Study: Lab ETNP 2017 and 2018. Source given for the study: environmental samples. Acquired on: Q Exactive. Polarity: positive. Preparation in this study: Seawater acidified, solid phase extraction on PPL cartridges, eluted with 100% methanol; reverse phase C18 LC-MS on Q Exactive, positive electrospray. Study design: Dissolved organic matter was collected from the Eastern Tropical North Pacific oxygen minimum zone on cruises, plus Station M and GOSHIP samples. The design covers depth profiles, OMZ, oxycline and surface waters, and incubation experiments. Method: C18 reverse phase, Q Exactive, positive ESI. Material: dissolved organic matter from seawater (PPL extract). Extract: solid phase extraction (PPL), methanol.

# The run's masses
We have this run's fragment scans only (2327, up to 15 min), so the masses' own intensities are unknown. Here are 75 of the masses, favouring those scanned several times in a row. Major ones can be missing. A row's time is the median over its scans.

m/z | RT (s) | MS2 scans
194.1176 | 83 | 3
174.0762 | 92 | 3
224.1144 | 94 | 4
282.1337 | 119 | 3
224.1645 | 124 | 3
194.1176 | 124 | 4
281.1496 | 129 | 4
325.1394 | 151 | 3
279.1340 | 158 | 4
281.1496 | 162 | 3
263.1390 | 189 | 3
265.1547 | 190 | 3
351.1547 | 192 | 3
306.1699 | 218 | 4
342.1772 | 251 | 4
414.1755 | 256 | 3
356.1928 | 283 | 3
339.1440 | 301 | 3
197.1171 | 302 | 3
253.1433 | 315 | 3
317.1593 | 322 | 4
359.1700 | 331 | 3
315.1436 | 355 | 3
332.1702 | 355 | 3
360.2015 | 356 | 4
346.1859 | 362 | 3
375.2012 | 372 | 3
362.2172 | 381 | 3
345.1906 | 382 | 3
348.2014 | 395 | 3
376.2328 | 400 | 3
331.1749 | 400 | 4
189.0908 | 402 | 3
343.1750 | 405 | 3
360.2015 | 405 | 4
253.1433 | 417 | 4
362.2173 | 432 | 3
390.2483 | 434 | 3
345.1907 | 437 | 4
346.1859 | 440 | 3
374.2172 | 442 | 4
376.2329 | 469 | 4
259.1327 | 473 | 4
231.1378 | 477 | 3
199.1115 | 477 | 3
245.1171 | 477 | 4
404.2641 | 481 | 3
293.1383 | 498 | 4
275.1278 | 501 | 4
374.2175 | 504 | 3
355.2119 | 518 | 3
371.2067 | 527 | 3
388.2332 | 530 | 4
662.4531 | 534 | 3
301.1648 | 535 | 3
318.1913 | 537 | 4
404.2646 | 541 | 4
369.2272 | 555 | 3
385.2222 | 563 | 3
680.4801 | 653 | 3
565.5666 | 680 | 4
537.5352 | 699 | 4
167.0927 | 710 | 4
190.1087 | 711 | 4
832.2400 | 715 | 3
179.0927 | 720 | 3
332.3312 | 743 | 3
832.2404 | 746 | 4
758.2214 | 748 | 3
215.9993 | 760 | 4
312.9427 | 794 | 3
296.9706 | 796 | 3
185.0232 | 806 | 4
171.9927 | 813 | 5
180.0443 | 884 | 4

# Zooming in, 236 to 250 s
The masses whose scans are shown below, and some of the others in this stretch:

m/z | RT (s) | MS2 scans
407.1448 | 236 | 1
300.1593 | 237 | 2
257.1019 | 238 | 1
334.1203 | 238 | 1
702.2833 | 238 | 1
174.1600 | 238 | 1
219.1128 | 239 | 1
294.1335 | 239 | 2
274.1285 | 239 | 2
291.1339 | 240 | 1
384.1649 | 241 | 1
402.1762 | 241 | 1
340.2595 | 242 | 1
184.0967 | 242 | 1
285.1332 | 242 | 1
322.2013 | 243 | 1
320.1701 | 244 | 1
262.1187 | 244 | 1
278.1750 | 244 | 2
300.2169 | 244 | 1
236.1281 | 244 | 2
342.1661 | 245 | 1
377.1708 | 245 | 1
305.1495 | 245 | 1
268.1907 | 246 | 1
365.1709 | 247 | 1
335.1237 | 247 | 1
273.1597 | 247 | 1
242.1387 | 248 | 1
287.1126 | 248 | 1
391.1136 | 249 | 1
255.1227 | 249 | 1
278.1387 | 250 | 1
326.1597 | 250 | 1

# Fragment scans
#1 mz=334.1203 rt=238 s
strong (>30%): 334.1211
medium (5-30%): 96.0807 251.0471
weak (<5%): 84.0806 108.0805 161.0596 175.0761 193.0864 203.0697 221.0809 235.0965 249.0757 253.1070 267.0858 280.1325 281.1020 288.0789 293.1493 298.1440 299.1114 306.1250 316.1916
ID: Reads as calcium adduct ion (CaC15H22N2O4+).

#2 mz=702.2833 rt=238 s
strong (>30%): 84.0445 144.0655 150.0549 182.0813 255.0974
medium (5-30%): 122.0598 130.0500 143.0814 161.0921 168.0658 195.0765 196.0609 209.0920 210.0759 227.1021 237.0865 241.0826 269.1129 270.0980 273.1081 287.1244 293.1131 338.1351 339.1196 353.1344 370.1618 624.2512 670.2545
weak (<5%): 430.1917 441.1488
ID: Ion formula probably C29H44N5O15+.
Annotated peaks: 624.2512: C27H38N5O12+ (loss of C2H6O3) | 430.1917: C16H32NO12+ | 370.1618: C16H24N3O7+ | 353.1344: C16H21N2O7+ | 339.1196: C15H19N2O7+ | 338.1351: C15H20N3O6+ | 293.1131: C14H17N2O5+ | 287.1244: C12H19N2O6+ | 273.1081: C11H17N2O6+ | 269.1129: C12H17N2O5+ | 255.0974: C11H15N2O5+ | 241.0826: C10H13N2O5+ | 237.0865: C11H13N2O4+ | 227.1021: C10H15N2O4+ | 210.0759: C10H12NO4+ | 209.0920: C10H13N2O3+ | 195.0765: C9H11N2O3+ | 182.0813: C9H12NO3+ | 168.0658: C8H10NO3+ | 161.0921: C6H13N2O3+ | 150.0549: C8H8NO2+ | 144.0655: C6H10NO3+ | 143.0814: C6H11N2O2+ | 130.0500: C5H8NO3+ | 122.0598: C7H8NO+ | 84.0445: C4H6NO+

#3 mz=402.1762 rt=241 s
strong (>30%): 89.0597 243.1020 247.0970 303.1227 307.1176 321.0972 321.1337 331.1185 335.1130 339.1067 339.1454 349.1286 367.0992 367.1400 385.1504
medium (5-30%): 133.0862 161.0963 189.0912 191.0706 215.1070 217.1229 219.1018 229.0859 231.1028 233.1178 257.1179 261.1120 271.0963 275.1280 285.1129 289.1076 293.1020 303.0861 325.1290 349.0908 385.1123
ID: Likely metal adduct ion.

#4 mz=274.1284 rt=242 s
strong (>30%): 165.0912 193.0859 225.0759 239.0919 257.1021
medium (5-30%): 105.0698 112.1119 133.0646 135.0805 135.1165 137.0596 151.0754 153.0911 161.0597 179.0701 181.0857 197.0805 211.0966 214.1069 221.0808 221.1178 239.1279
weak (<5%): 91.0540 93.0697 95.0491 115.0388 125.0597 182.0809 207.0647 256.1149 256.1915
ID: Ion formula C12H20NO6+; adduct and structure open.
Annotated peaks: 257.1021: C12H17O6+ (loss of NH3) | 239.0919: C12H15O5+ (loss of H2O + NH3) | 225.0759: C11H13O5+ | 221.0808: C12H13O4+ (loss of 2 H2O + NH3) | 214.1069: C10H16NO4+ (loss of C2H4O2) | 211.0966: C11H15O4+ (loss of CH5NO2) | 207.0647: C11H11O4+ | 197.0805: C10H13O4+ (loss of C2H7NO2) | 193.0859: C11H13O3+ | 182.0809: C9H12NO3+ (loss of C3H8O3) | 181.0857: C10H13O3+ (loss of C2H7NO3) | 179.0701: C10H11O3+ | 165.0912: C10H13O2+ | 161.0597: C10H9O2+ | 153.0911: C9H13O2+ | 151.0754: C9H11O2+ | 137.0596: C8H9O2+ | 135.1165: C10H15+ | 135.0805: C9H11O+ | 133.0646: C9H9O+ | 125.0597: C7H9O2+ | 115.0388: C5H7O3+ | 105.0698: C8H9+ | 95.0491: C6H7O+ | 93.0697: C7H9+ | 91.0540: C7H7+

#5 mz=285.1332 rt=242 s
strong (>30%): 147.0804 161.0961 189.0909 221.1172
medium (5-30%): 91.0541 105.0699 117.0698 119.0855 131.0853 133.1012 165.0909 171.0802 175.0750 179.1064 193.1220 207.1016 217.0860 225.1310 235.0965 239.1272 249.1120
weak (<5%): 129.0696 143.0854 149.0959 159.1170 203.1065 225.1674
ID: Ion formula C14H21O6+; adduct and structure open.
Annotated peaks: 249.1120: C14H17O4+ (loss of 2 H2O) | 239.1272: C13H19O4+ (loss of CH2O2) | 235.0965: C13H15O4+ | 221.1172: C13H17O3+ (loss of CH2O2 + H2O) | 217.0860: C13H13O3+ | 207.1016: C12H15O3+ (loss of C2H6O3) | 203.1065: C13H15O2+ | 193.1220: C12H17O2+ (loss of C2H4O4) | 189.0909: C12H13O2+ | 179.1064: C11H15O2+ | 175.0750: C11H11O2+ | 171.0802: C12H11O+ | 165.0909: C10H13O2+ | 161.0961: C11H13O+ | 159.1170: C12H15+ | 149.0959: C10H13O+ | 147.0804: C10H11O+ | 143.0854: C11H11+ | 133.1012: C10H13+ | 131.0853: C10H11+ | 129.0696: C10H9+ | 119.0855: C9H11+ | 117.0698: C9H9+ | 105.0699: C8H9+ | 91.0541: C7H7+

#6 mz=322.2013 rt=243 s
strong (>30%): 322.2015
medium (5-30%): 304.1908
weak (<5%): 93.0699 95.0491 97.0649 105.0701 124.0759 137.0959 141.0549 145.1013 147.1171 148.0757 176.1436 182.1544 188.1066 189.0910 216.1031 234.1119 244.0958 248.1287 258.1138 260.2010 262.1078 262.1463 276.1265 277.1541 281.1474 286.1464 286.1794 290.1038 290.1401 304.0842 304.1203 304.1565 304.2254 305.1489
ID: Ion formula probably C18H28NO4+.
Candidates for C18H27NO4 [M+H]+, with the chance of each: CC12CCC3C(CCC(=O)C3(C)CCC(=O)O)C1CCC(=O)N2 (10%) | not listed (90%)
Annotated peaks: 322.2015: C18H28NO4+ (precursor) | 304.1908: C18H26NO3+ (loss of H2O) | 286.1794: C18H24NO2+ (loss of 2 H2O) | 260.2010: C17H26NO+ (loss of CH2O3) | 248.1287: C14H18NO3+ (loss of C4H10O) | 234.1119: C13H16NO3+ (loss of C5H12O) | 189.0910: C12H13O2+ | 188.1066: C12H14NO+ | 182.1544: C11H20NO+ | 176.1436: C12H18N+ | 148.0757: C9H10NO+ | 147.1171: C11H15+ | 145.1013: C11H13+ | 141.0549: C7H9O3+ | 137.0959: C9H13O+ | 124.0759: C7H10NO+ | 105.0701: C8H9+ | 97.0649: C6H9O+ | 95.0491: C6H7O+ | 93.0699: C7H9+

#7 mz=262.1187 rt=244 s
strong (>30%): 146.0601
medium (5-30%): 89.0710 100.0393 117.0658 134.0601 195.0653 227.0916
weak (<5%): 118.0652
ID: Likely formula C13H15N3O3 ([M+H]+, ion C13H16N3O3+).
Annotated peaks: 146.0601: C9H8NO+ | 134.0601: C8H8NO+ | 118.0652: C8H8N+ | 117.0658: C4H9N2O2+ | 100.0393: C4H6NO2+ | 89.0710: C3H9N2O+

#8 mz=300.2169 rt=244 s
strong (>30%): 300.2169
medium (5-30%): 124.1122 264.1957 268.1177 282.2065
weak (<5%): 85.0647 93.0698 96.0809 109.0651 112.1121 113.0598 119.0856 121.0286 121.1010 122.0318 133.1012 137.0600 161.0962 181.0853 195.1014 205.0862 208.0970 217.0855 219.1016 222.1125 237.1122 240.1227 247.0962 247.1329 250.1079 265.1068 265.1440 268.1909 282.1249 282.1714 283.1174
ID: Ion formula C16H30NO4+; adduct and structure open. A better scan would help confirm this.
Candidates for C16H29NO4 [M+H]+, with the chance of each: COC1C2CC(C(C)(C)O)OC2N(C)C2C(O)CCCC12 (16%) | C=CCC(CO)CC1COC(C)(C)N1C(=O)OC(C)(C)C (9%) | not listed (75%)
Annotated peaks: 300.2169: C16H30NO4+ (precursor) | 282.2065: C16H28NO3+ (loss of H2O) | 268.1909: C15H26NO3+ (loss of CH4O) | 264.1957: C16H26NO2+ (loss of 2 H2O) | 161.0962: C11H13O+ | 137.0600: C8H9O2+ | 133.1012: C10H13+ | 124.1122: C8H14N+ | 121.1010: C9H13+ | 121.0286: C7H5O2+ | 119.0856: C9H11+ | 113.0598: C6H9O2+ | 112.1121: C7H14N+ | 109.0651: C7H9O+ | 96.0809: C6H10N+ | 93.0698: C7H9+ | 85.0647: C5H9O+

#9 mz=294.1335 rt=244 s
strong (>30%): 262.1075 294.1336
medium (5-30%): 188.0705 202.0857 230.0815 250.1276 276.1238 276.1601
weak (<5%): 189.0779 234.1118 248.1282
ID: Likely formula C15H19NO5 ([M+H]+, ion C15H20NO5+).
Annotated peaks: 294.1336: C15H20NO5+ (precursor) | 276.1238: C15H18NO4+ (loss of H2O) | 262.1075: C14H16NO4+ (loss of CH4O) | 248.1282: C14H18NO3+ (loss of CH2O2) | 234.1118: C13H16NO3+ (loss of C2H4O2) | 230.0815: C13H12NO3+ | 202.0857: C12H12NO2+ (loss of C3H8O3) | 188.0705: C11H10NO2+

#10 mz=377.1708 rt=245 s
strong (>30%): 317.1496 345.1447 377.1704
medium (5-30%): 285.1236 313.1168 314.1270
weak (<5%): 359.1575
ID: Likely formula C19H24N2O6 ([M+H]+, ion C19H25N2O6+).
Annotated peaks: 377.1704: C19H25N2O6+ (precursor) | 345.1447: C18H21N2O5+ (loss of CH4O) | 317.1496: C17H21N2O4+ (loss of C2H4O2) | 314.1270: C17H18N2O4+• | 285.1236: C16H17N2O3+ (loss of C3H8O3)

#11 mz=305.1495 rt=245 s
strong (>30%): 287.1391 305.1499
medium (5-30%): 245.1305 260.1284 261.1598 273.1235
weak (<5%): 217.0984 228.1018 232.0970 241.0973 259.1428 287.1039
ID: Likely formula C16H20N2O4 ([M+H]+, ion C16H21N2O4+).
Annotated peaks: 305.1499: C16H21N2O4+ (precursor) | 287.1391: C16H19N2O3+ (loss of H2O) | 273.1235: C15H17N2O3+ (loss of CH4O) | 261.1598: C15H21N2O2+ (loss of CO2) | 260.1284: C15H18NO3+ (loss of CH3NO) | 241.0973: C14H13N2O2+ | 232.0970: C13H14NO3+ (loss of C3H7NO) | 228.1018: C14H14NO2+ (loss of C2H7NO2)

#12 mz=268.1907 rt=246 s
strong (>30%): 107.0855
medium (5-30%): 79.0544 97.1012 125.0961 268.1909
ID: Ion formula C15H26NO3+; adduct and structure open.
Annotated peaks: 268.1909: C15H26NO3+ (precursor) | 125.0961: C8H13O+ | 107.0855: C8H11+ | 97.1012: C7H13+ | 79.0544: C6H7+

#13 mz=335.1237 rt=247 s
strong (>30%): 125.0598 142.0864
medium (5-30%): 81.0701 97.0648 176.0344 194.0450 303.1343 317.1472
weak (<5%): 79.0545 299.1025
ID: Ion formula probably C16H19N2O6+.
Annotated peaks: 299.1025: C16H15N2O4+ (loss of 2 H2O) | 194.0450: C9H8NO4+ | 176.0344: C9H6NO3+ | 142.0864: C7H12NO2+ | 125.0598: C7H9O2+ | 97.0648: C6H9O+ | 81.0701: C6H9+ | 79.0545: C6H7+

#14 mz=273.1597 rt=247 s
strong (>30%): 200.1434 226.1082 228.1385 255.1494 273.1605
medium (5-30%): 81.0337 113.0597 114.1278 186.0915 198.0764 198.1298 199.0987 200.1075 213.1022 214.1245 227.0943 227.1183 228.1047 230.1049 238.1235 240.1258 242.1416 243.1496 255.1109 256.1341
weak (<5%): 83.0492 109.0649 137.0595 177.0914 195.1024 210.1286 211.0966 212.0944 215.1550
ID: Ion formula C16H21N2O2+; adduct and structure open.
Annotated peaks: 273.1605: C16H21N2O2+ (precursor) | 256.1341: C16H18NO2+ (loss of NH3) | 255.1494: C16H19N2O+ (loss of H2O) | 243.1496: C15H19N2O+ (loss of CH2O) | 242.1416: C15H18N2O+• | 240.1258: C15H16N2O+• | 238.1235: C16H16NO+ (loss of H2O + NH3) | 228.1385: C15H18NO+ (loss of CH3NO) | 227.1183: C14H15N2O+ (loss of C2H6O) | 227.0943: C14H13NO2+• | 215.1550: C14H19N2+ (loss of C2H2O2) | 213.1022: C13H13N2O+ (loss of C3H8O) | 210.1286: C15H16N+ (loss of CH5NO2) | 200.1434: C14H18N+ (loss of C2H3NO2) | 200.1075: C13H14NO+ (loss of C3H7NO) | 186.0915: C12H12NO+ (loss of C4H9NO) | 177.0914: C11H13O2+ (loss of C5H8N2) | 137.0595: C8H9O2+ | 114.1278: C7H16N+ | 113.0597: C6H9O2+ | 109.0649: C7H9O+ | 83.0492: C5H7O+ | 81.0337: C5H5O+

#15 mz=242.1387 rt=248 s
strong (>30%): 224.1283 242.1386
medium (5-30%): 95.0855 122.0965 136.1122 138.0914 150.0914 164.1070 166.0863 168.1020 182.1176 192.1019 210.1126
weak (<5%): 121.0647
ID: Ion formula C12H20NO4+; adduct and structure open.
Annotated peaks: 242.1386: C12H20NO4+ (precursor) | 224.1283: C12H18NO3+ (loss of H2O) | 210.1126: C11H16NO3+ (loss of CH4O) | 192.1019: C11H14NO2+ | 182.1176: C10H16NO2+ (loss of C2H4O2) | 168.1020: C9H14NO2+ (loss of C3H6O2) | 166.0863: C9H12NO2+ (loss of C3H8O2) | 164.1070: C10H14NO+ (loss of C2H6O3) | 150.0914: C9H12NO+ (loss of C3H8O3) | 138.0914: C8H12NO+ | 136.1122: C9H14N+ | 122.0965: C8H12N+ | 121.0647: C8H9O+ | 95.0855: C7H11+

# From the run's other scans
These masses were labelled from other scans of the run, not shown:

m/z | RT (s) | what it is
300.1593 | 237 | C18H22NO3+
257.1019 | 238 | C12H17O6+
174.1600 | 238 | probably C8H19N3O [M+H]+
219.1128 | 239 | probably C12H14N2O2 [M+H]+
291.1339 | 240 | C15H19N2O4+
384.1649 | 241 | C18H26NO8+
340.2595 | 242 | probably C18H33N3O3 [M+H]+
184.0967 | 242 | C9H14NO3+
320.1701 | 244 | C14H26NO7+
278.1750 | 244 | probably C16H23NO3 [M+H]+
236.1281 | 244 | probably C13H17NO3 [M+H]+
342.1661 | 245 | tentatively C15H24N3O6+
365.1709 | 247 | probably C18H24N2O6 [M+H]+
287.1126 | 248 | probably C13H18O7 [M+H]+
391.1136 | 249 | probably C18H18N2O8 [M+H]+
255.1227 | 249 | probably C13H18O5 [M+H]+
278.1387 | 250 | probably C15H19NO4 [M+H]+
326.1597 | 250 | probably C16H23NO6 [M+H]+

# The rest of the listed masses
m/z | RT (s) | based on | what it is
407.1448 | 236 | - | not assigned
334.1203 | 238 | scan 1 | probably a calcium adduct ion
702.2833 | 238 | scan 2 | tentatively C29H44N5O15+
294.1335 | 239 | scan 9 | probably C15H19NO5 [M+H]+
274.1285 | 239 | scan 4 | C12H20NO6+
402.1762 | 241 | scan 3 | probably a metal adduct ion
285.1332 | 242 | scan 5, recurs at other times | C14H21O6+ (perhaps background, or a peak's tail)
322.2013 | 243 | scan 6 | tentatively C18H28NO4+
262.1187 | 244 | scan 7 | probably C13H15N3O3 [M+H]+
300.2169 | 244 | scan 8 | probably C16H30NO4+
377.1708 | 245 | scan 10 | probably C19H24N2O6 [M+H]+
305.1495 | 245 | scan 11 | probably C16H20N2O4 [M+H]+
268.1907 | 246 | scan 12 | C15H26NO3+
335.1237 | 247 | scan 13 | tentatively C16H19N2O6+
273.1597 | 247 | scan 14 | C16H21N2O2+
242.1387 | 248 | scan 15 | C12H20NO4+